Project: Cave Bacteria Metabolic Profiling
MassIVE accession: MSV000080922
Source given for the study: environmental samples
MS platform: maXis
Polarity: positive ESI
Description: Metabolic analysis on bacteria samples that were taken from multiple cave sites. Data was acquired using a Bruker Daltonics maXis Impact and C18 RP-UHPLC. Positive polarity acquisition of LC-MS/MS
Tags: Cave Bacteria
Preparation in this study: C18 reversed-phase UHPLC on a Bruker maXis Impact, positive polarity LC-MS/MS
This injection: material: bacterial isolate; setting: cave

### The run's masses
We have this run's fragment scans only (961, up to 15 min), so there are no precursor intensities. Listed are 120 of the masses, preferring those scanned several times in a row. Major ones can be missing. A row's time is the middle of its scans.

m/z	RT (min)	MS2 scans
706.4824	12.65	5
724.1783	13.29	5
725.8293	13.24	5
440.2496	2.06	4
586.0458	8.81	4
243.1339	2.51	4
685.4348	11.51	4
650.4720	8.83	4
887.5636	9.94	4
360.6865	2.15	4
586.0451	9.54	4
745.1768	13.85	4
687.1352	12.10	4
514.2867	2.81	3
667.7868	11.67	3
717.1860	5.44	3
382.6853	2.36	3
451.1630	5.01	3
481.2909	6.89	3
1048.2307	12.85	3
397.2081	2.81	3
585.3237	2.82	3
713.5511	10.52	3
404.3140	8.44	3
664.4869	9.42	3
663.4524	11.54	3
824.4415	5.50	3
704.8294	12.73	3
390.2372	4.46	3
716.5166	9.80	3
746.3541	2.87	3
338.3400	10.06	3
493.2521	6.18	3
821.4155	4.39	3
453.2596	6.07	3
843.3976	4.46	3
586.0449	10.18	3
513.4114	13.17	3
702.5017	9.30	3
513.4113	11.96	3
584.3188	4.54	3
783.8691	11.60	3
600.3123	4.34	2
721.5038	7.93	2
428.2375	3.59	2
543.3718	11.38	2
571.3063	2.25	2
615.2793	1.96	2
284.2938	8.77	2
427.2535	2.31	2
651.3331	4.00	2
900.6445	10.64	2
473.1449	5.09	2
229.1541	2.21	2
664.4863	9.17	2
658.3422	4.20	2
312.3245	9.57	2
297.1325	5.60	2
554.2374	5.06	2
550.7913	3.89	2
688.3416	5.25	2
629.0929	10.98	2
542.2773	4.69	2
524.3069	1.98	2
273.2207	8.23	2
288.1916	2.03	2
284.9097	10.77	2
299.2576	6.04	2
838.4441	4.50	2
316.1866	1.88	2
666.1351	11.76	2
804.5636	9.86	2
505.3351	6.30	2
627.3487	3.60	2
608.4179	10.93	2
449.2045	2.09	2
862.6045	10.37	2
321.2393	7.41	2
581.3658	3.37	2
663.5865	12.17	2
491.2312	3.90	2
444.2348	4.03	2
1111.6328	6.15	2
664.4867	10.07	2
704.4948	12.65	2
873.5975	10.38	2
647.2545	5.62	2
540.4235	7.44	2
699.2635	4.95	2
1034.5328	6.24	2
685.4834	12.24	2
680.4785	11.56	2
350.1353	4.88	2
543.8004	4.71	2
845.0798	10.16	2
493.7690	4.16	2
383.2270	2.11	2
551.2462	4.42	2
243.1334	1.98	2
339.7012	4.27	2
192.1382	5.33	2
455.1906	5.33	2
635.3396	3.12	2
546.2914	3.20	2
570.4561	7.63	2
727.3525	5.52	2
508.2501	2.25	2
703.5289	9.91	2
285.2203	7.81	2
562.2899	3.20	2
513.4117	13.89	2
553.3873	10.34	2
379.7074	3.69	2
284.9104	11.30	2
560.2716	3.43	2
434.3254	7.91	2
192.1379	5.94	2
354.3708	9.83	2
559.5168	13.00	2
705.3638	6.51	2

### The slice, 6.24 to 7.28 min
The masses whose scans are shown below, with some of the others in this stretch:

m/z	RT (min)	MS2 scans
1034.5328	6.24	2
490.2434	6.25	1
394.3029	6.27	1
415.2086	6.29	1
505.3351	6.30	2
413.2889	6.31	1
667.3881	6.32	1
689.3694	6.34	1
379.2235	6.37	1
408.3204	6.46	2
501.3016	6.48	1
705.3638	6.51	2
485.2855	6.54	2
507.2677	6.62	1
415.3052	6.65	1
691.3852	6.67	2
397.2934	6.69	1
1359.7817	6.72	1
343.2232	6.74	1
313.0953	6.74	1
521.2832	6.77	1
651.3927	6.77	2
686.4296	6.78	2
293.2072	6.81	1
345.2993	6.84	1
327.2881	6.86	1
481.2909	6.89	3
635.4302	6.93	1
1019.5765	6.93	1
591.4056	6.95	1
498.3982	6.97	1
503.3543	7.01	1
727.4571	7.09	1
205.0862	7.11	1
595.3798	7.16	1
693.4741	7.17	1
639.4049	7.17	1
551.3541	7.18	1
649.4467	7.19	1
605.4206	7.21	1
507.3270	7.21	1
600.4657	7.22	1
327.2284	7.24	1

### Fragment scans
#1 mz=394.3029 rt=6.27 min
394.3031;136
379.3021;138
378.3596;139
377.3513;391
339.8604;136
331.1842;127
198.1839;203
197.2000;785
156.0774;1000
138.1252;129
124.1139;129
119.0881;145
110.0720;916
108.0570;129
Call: Tentative composition C22H40N3O3+. This scan alone may not settle the call.

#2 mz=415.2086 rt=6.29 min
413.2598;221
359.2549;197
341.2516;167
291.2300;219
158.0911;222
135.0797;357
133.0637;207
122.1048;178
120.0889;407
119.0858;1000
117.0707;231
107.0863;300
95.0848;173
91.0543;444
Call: Tentative composition C24H31O6+. Much of the strong signal is not assigned to this ion.

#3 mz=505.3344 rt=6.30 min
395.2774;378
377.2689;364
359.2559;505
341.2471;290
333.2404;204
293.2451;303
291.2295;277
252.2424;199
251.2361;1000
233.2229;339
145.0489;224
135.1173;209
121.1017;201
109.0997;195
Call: Tentative formulas, best first: C33H45O4+ 0.18. Low-mass fragments fit 121.1017 C9H13+.

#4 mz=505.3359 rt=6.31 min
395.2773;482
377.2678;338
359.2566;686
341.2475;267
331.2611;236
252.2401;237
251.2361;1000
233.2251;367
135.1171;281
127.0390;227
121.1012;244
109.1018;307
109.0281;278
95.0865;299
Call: Tentative formulas, best first: C26H49O9+ 0.47; C30H49O4S+ 0.10. Low-mass fragments fit 109.1018 C8H13+, 95.0865 C7H11+.

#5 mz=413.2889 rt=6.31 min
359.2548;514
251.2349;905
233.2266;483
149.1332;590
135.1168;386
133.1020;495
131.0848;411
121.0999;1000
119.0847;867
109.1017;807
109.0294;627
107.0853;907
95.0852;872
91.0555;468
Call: Ion formula C23H41O6+; adduct and structure open.
Annotated peaks:
359.2548: C23H35O3+ loss of 3 H2O
251.2349: C17H31O+
233.2266: C17H29+
149.1332: C11H17+
135.1168: C10H15+
133.1020: C10H13+
131.0848: C10H11+
121.0999: C9H13+
119.0847: C9H11+
109.1017: C8H13+
109.0294: C6H5O2+
107.0853: C8H11+
95.0852: C7H11+
91.0555: C7H7+

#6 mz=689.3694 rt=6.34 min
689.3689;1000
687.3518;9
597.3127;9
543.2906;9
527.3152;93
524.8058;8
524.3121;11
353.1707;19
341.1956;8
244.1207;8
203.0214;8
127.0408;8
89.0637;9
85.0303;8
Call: Losses from the precursor: C6H10O5 to 527.3152. Low-mass fragments fit 85.0303 C4H5O2+.

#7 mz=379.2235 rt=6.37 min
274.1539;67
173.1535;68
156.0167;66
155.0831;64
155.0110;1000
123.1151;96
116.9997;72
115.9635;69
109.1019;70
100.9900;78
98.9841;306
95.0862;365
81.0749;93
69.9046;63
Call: Low-mass fragments fit 109.1019 C8H13+, 95.0862 C7H11+.

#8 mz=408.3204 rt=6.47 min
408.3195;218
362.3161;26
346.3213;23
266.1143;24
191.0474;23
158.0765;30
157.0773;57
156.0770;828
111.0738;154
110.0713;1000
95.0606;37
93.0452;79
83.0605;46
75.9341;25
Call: Ion C23H42N3O3+, likely [M+H]+ of C23H41N3O3; structure open. Likely class: Carboxylic acids and derivatives.
Annotated peaks:
408.3195: C23H42N3O3+ precursor
157.0773: C10H9N2+
156.0770: C6H10N3O2+
110.0713: C5H8N3+
93.0452: C5H5N2+
83.0605: C4H7N2+
Candidates for C23H41N3O3 [M+H]+, with the chance of each:
CCCCCCCCCCCCCCCCC(=O)NC(Cc1ncc[nH]1)C(=O)O: 0.25
2-(heptadecanoylamino)-3-(1H-imidazol-5-yl)propanoic acid, CCCCCCCCCCCCCCCCC(=O)NC(Cc1cnc[nH]1)C(=O)O (in silico): 0.13
something else: 0.62

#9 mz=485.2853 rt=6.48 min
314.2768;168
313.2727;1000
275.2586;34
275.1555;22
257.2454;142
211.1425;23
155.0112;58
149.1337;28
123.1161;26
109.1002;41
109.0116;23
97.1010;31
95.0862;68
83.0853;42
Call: Level 3: C22H45O9P | [M+H]+ | LPG 16:0 or isomer. Branching and the place of the chain on the backbone are not determined.
Annotated peaks:
313.2727: C19H37O3+
257.2454: C16H33O2+
109.1002: C8H13+

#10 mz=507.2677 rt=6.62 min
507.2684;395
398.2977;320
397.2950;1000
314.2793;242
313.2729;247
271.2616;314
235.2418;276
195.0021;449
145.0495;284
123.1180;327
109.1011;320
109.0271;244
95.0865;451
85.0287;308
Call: Elutes with scan 9, and the two masses fit one molecule, C22H45O9P, as [M+H]+ there and [M+Na]+ here. Likely the lipid LPG 16:0 (C22H45O9P, [M+Na]+). This scan alone may not settle the call.
Annotated peaks:
507.2684: C22H45NaO9P+ precursor
397.2950: C21H42NaO5+
313.2729: C19H37O3+
271.2616: C17H35O2+
195.0021: C3H9NaO6P+
145.0495: C6H9O4+
123.1180: C9H15+
109.1011: C8H13+
95.0865: C7H11+
85.0287: C4H5O2+

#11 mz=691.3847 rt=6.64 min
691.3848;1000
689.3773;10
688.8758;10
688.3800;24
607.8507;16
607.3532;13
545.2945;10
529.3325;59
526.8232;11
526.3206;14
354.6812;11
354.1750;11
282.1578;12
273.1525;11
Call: Ion formula C32H60NaO14+; adduct and structure open. This ion alone may not settle the call.

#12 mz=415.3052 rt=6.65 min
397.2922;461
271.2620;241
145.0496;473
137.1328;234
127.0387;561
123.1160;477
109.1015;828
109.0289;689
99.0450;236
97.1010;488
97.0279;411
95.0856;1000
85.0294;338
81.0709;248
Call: Ion formula C23H43O6+; adduct and structure open.
Annotated peaks:
397.2922: C23H41O5+ loss of H2O
271.2620: C17H35O2+
145.0496: C6H9O4+
137.1328: C10H17+
127.0387: C6H7O3+
123.1160: C9H15+
109.1015: C8H13+
109.0289: C6H5O2+
99.0450: C5H7O2+
97.1010: C7H13+
97.0279: C5H5O2+
95.0856: C7H11+
85.0294: C4H5O2+
81.0709: C6H9+

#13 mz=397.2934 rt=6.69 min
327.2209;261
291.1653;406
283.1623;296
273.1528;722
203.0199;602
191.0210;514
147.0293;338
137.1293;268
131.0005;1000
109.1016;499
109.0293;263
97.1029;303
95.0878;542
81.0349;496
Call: Low-mass fragments fit 97.1029 C7H13+.

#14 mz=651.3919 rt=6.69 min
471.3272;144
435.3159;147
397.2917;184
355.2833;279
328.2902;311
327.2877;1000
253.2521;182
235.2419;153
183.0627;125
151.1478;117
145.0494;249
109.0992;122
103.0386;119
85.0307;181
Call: Tentative composition C32H59O13+.
Annotated peaks:
471.3272: C26H47O7+
397.2917: C23H41O5+
355.2833: C21H39O4+
327.2877: C20H39O3+
253.2521: C17H33O+
235.2419: C17H31+
151.1478: C11H19+
145.0494: C6H9O4+
103.0386: C4H7O3+
Candidates for C32H58O13 [M+H]+, with the chance of each:
CCOC(=O)CCCCCCCC=CCCCCCCC(C)OC1OC(CO)C(O)C(O)C1OC1OC(CO)C(O)C(O)C1O: 0.29
CCCCCCCCCC(=O)OCC1OC(OC2OC(COC(=O)CCCCCCCCC)C(O)C(O)C2O)C(O)C(O)C1O: 0.08
CC(=O)CCCCCCCCCCCCCCCCCC(=O)OCC1(OC2OC(CO)C(O)C(O)C2O)OC(CO)C(O)C1O: 0.04
CC(CCCCCCC=CCCCCCCCCCC(=O)O)OC1OC(CO)C(O)C(O)C1OC1OC(CO)C(O)C(O)C1O: 0.03
something else: 0.56

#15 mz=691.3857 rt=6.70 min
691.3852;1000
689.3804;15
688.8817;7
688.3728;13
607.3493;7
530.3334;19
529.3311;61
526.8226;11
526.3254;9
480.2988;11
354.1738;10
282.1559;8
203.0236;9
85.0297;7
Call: Ion formula C32H60NaO14+; adduct and structure open. This ion alone may not settle the call.

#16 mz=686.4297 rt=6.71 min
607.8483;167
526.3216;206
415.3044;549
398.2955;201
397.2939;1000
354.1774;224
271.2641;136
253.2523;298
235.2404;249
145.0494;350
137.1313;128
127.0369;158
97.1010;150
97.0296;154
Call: Ion formula C32H64NO14+; adduct and structure open.
Annotated peaks:
526.3216: C24H48NO11+
415.3044: C23H43O6+
354.1774: C14H28NO9+
271.2641: C17H35O2+
253.2523: C17H33O+
235.2404: C17H31+
145.0494: C6H9O4+
137.1313: C10H17+
97.1010: C7H13+
97.0296: C5H5O2+

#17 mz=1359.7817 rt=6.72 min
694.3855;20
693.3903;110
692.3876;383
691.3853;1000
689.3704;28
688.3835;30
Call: Ion formula C64H120NaO28+; adduct and structure open. This ion alone may not settle the call. Much of the strong signal is not assigned to this ion.

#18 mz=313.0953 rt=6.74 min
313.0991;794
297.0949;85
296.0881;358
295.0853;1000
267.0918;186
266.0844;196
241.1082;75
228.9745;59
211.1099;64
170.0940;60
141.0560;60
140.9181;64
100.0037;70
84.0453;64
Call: Losses from the precursor: H2O to 295.0853, CH2O2 to 267.0918. Low-mass fragments fit 100.0037 C3H2NO3+, 84.0453 C4H6NO+.

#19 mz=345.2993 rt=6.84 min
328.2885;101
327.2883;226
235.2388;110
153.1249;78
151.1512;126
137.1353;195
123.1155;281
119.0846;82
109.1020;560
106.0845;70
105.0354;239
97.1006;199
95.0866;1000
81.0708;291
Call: Ion formula C20H41O4+; adduct and structure open.
Annotated peaks:
327.2883: C20H39O3+ loss of H2O
123.1155: C9H15+
119.0846: C9H11+
109.1020: C8H13+
97.1006: C7H13+
95.0866: C7H11+
81.0708: C6H9+

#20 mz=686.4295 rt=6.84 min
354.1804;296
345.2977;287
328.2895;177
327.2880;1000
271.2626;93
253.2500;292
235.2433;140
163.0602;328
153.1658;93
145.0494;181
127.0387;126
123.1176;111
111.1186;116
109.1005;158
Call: Tentative composition C32H64NO14+.
Annotated peaks:
345.2977: C20H41O4+
327.2880: C20H39O3+
271.2626: C17H35O2+
253.2500: C17H33O+
235.2433: C17H31+
163.0602: C6H11O5+
145.0494: C6H9O4+
127.0387: C6H7O3+
123.1176: C9H15+
111.1186: C8H15+
109.1005: C8H13+

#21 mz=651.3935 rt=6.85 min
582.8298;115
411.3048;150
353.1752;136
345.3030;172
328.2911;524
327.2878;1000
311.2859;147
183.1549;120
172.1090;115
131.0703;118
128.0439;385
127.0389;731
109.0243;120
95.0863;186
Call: Tentative composition C32H59O13+.
Annotated peaks:
353.1752: C22H25O4+
345.3030: C20H41O4+
327.2878: C20H39O3+
131.0703: C6H11O3+
127.0389: C6H7O3+
95.0863: C7H11+
Candidates for C32H58O13 [M+H]+, with the chance of each:
CCOC(=O)CCCCCCCC=CCCCCCCC(C)OC1OC(CO)C(O)C(O)C1OC1OC(CO)C(O)C(O)C1O: 0.20
CCCCCCCCCC(=O)OCC1OC(OC2OC(COC(=O)CCCCCCCCC)C(O)C(O)C2O)C(O)C(O)C1O: 0.11
6-0-acetyl2-0-octadecanoy 1-alpha ,alpha-trehalose, CCCCCCCCCCCCCCCCCC(=O)OC1C(OC2OC(CO)C(O)C(O)C2O)OC(COC(C)=O)C(O)C1O: 0.04
CCCCCCCCCCCCCCCCCC(=O)OC1C(O)C(CO)OC(OC2(CO)OC(CO)C(O)C2O)C1OC(C)=O: 0.04
something else: 0.61

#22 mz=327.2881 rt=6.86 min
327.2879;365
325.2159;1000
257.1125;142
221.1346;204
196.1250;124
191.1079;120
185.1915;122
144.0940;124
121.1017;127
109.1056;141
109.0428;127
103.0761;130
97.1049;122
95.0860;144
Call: Low-mass fragments fit 121.1017 C9H13+.

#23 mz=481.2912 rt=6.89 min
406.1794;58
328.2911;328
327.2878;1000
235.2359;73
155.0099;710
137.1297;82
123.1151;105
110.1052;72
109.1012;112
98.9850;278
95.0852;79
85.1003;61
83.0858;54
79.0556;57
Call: Tentative formulas, best first: C23H46O8P+ 0.44. Low-mass fragments fit 85.1003 C6H13+, 83.0858 C6H11+, 79.0556 C6H7+.

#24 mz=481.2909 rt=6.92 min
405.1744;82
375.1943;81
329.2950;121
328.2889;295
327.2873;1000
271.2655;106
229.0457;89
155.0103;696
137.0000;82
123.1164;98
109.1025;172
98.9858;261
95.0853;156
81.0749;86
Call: Tentative formulas, best first: C23H46O8P+ 0.34. Low-mass fragments fit 109.1025 C8H13+.

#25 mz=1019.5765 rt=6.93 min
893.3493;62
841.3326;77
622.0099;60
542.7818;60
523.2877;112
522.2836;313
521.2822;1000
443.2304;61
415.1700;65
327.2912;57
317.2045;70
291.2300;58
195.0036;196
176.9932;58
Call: Tentative composition C46H94NaO18P2+. This ion alone may not settle the call. Much of the strong signal is not assigned to this ion.

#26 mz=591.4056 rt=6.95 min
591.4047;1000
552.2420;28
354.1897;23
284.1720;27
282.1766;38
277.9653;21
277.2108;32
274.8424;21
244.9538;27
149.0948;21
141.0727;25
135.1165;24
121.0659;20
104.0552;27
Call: Tentative composition C29H60NaO10+. This ion alone may not settle the call.

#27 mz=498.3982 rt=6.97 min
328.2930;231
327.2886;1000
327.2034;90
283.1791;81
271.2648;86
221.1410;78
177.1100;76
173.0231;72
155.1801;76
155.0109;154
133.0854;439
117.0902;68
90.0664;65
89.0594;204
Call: Tentative composition C25H56NO8+. This scan alone may not settle the call. Much of the strong signal is not assigned to this ion.

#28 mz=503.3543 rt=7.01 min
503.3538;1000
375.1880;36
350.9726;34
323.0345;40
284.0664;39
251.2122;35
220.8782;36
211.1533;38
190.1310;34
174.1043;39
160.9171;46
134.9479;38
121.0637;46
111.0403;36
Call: Tentative composition C25H52NaO8+. This ion alone may not settle the call.

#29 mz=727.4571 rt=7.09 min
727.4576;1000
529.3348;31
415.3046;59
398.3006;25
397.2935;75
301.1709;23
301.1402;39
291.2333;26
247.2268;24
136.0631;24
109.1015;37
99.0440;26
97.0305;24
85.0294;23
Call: Low-mass fragments fit 85.0294 C4H5O2+.

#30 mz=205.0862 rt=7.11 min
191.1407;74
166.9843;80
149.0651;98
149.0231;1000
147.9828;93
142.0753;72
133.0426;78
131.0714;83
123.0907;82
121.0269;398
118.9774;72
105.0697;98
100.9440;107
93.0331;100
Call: Ion C12H13O3+, likely [M+H]+ of C12H12O3; structure open.
Annotated peaks:
149.0231: C8H5O3+ loss of C4H8
121.0269: C7H5O2+ loss of C5H8O
105.0697: C8H9+
93.0331: C6H5O+

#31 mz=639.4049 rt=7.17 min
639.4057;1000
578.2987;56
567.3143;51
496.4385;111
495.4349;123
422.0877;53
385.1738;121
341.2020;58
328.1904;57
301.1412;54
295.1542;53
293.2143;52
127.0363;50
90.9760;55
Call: Tentative composition C33H60NaO10+. This ion alone may not settle the call.

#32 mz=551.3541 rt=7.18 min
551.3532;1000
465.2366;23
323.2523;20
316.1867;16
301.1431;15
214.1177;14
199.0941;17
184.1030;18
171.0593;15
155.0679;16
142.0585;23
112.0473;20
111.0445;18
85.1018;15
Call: Tentative composition C29H52NaO8+. This ion alone may not settle the call.

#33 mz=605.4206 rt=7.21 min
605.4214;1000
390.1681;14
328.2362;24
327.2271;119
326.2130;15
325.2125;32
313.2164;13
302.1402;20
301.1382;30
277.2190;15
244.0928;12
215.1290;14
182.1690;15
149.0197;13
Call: Tentatively Polidocanol, CCCCCCCCCCCCOCCOCCOCCOCCOCCOCCOCCOCCOCCO or a related isomer (C30H62O10, [M+Na]+). This ion alone may not settle the call.
Annotated peaks:
605.4214: C30H62NaO10+ precursor
277.2190: C18H29O2+
215.1290: C11H19O4+

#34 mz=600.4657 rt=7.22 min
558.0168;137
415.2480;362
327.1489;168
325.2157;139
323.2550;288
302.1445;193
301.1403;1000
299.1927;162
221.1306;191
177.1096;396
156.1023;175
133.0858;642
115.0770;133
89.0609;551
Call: Appears at about the same time as scan 33, and together they fit one molecule, C30H62O10, as [M+Na]+ there and [M+NH4]+ here. That would make the ion C30H66NO10+.

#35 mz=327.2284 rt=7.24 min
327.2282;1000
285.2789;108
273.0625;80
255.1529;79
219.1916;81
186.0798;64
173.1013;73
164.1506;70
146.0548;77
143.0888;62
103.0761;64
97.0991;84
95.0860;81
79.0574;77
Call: Tentative composition C22H31O2+. This scan alone may not settle the call.

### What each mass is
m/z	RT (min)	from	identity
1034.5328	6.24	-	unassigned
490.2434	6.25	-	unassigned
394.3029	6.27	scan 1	tentatively C22H40N3O3+
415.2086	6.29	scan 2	tentatively C24H31O6+ (the spectrum may be mixed)
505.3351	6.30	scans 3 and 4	unassigned
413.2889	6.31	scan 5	C23H41O6+
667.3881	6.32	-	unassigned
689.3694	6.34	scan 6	unassigned
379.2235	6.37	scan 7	unassigned
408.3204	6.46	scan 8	probably C23H41N3O3 [M+H]+
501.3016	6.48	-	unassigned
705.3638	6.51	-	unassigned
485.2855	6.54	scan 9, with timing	probably [M+H]+ of the molecule that gives 507.2677 (likely LPG 16:0)
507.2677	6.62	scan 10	likely LPG 16:0, C22H45O9P [M+Na]+
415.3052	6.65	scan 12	C23H43O6+
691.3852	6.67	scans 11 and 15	probably C32H60NaO14+
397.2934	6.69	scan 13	unassigned
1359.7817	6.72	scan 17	probably C64H120NaO28+ (the spectrum may be mixed)
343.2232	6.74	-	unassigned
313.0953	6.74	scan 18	unassigned
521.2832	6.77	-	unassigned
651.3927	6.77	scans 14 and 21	tentatively C32H59O13+
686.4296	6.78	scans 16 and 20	C32H64NO14+
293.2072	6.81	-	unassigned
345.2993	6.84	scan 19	C20H41O4+
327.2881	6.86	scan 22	unassigned
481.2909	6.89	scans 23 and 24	unassigned
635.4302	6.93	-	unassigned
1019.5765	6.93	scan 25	tentatively C46H94NaO18P2+ (the spectrum may be mixed)
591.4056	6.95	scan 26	tentatively C29H60NaO10+
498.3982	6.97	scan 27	tentatively C25H56NO8+ (the spectrum may be mixed)
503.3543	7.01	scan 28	tentatively C25H52NaO8+
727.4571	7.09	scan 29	unassigned
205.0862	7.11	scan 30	probably C12H12O3 [M+H]+
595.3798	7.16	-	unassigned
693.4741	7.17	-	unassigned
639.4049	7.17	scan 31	tentatively C33H60NaO10+
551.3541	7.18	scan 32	tentatively C29H52NaO8+
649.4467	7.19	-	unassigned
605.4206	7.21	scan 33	tentatively Polidocanol or an isomer, C30H62O10 [M+Na]+, usually a lab contaminant
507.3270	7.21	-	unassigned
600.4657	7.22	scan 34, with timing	probably [M+NH4]+ of the molecule that gives 605.4206 (tentatively Polidocanol or an isomer), usually a lab contaminant
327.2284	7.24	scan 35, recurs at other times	tentatively C22H31O2+ (perhaps background, or a peak's tail)

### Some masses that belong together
- At 6.62 min, 2 masses probably come from one molecule, likely LPG 16:0 (C22H45O9P): 507.2677 [M+Na]+ and 485.2855 [M+H]+.
- At 7.21 min, 2 masses probably come from one molecule, tentatively Polidocanol or an isomer (C30H62O10), usually a lab contaminant: 605.4206 [M+Na]+ and 600.4657 [M+NH4]+.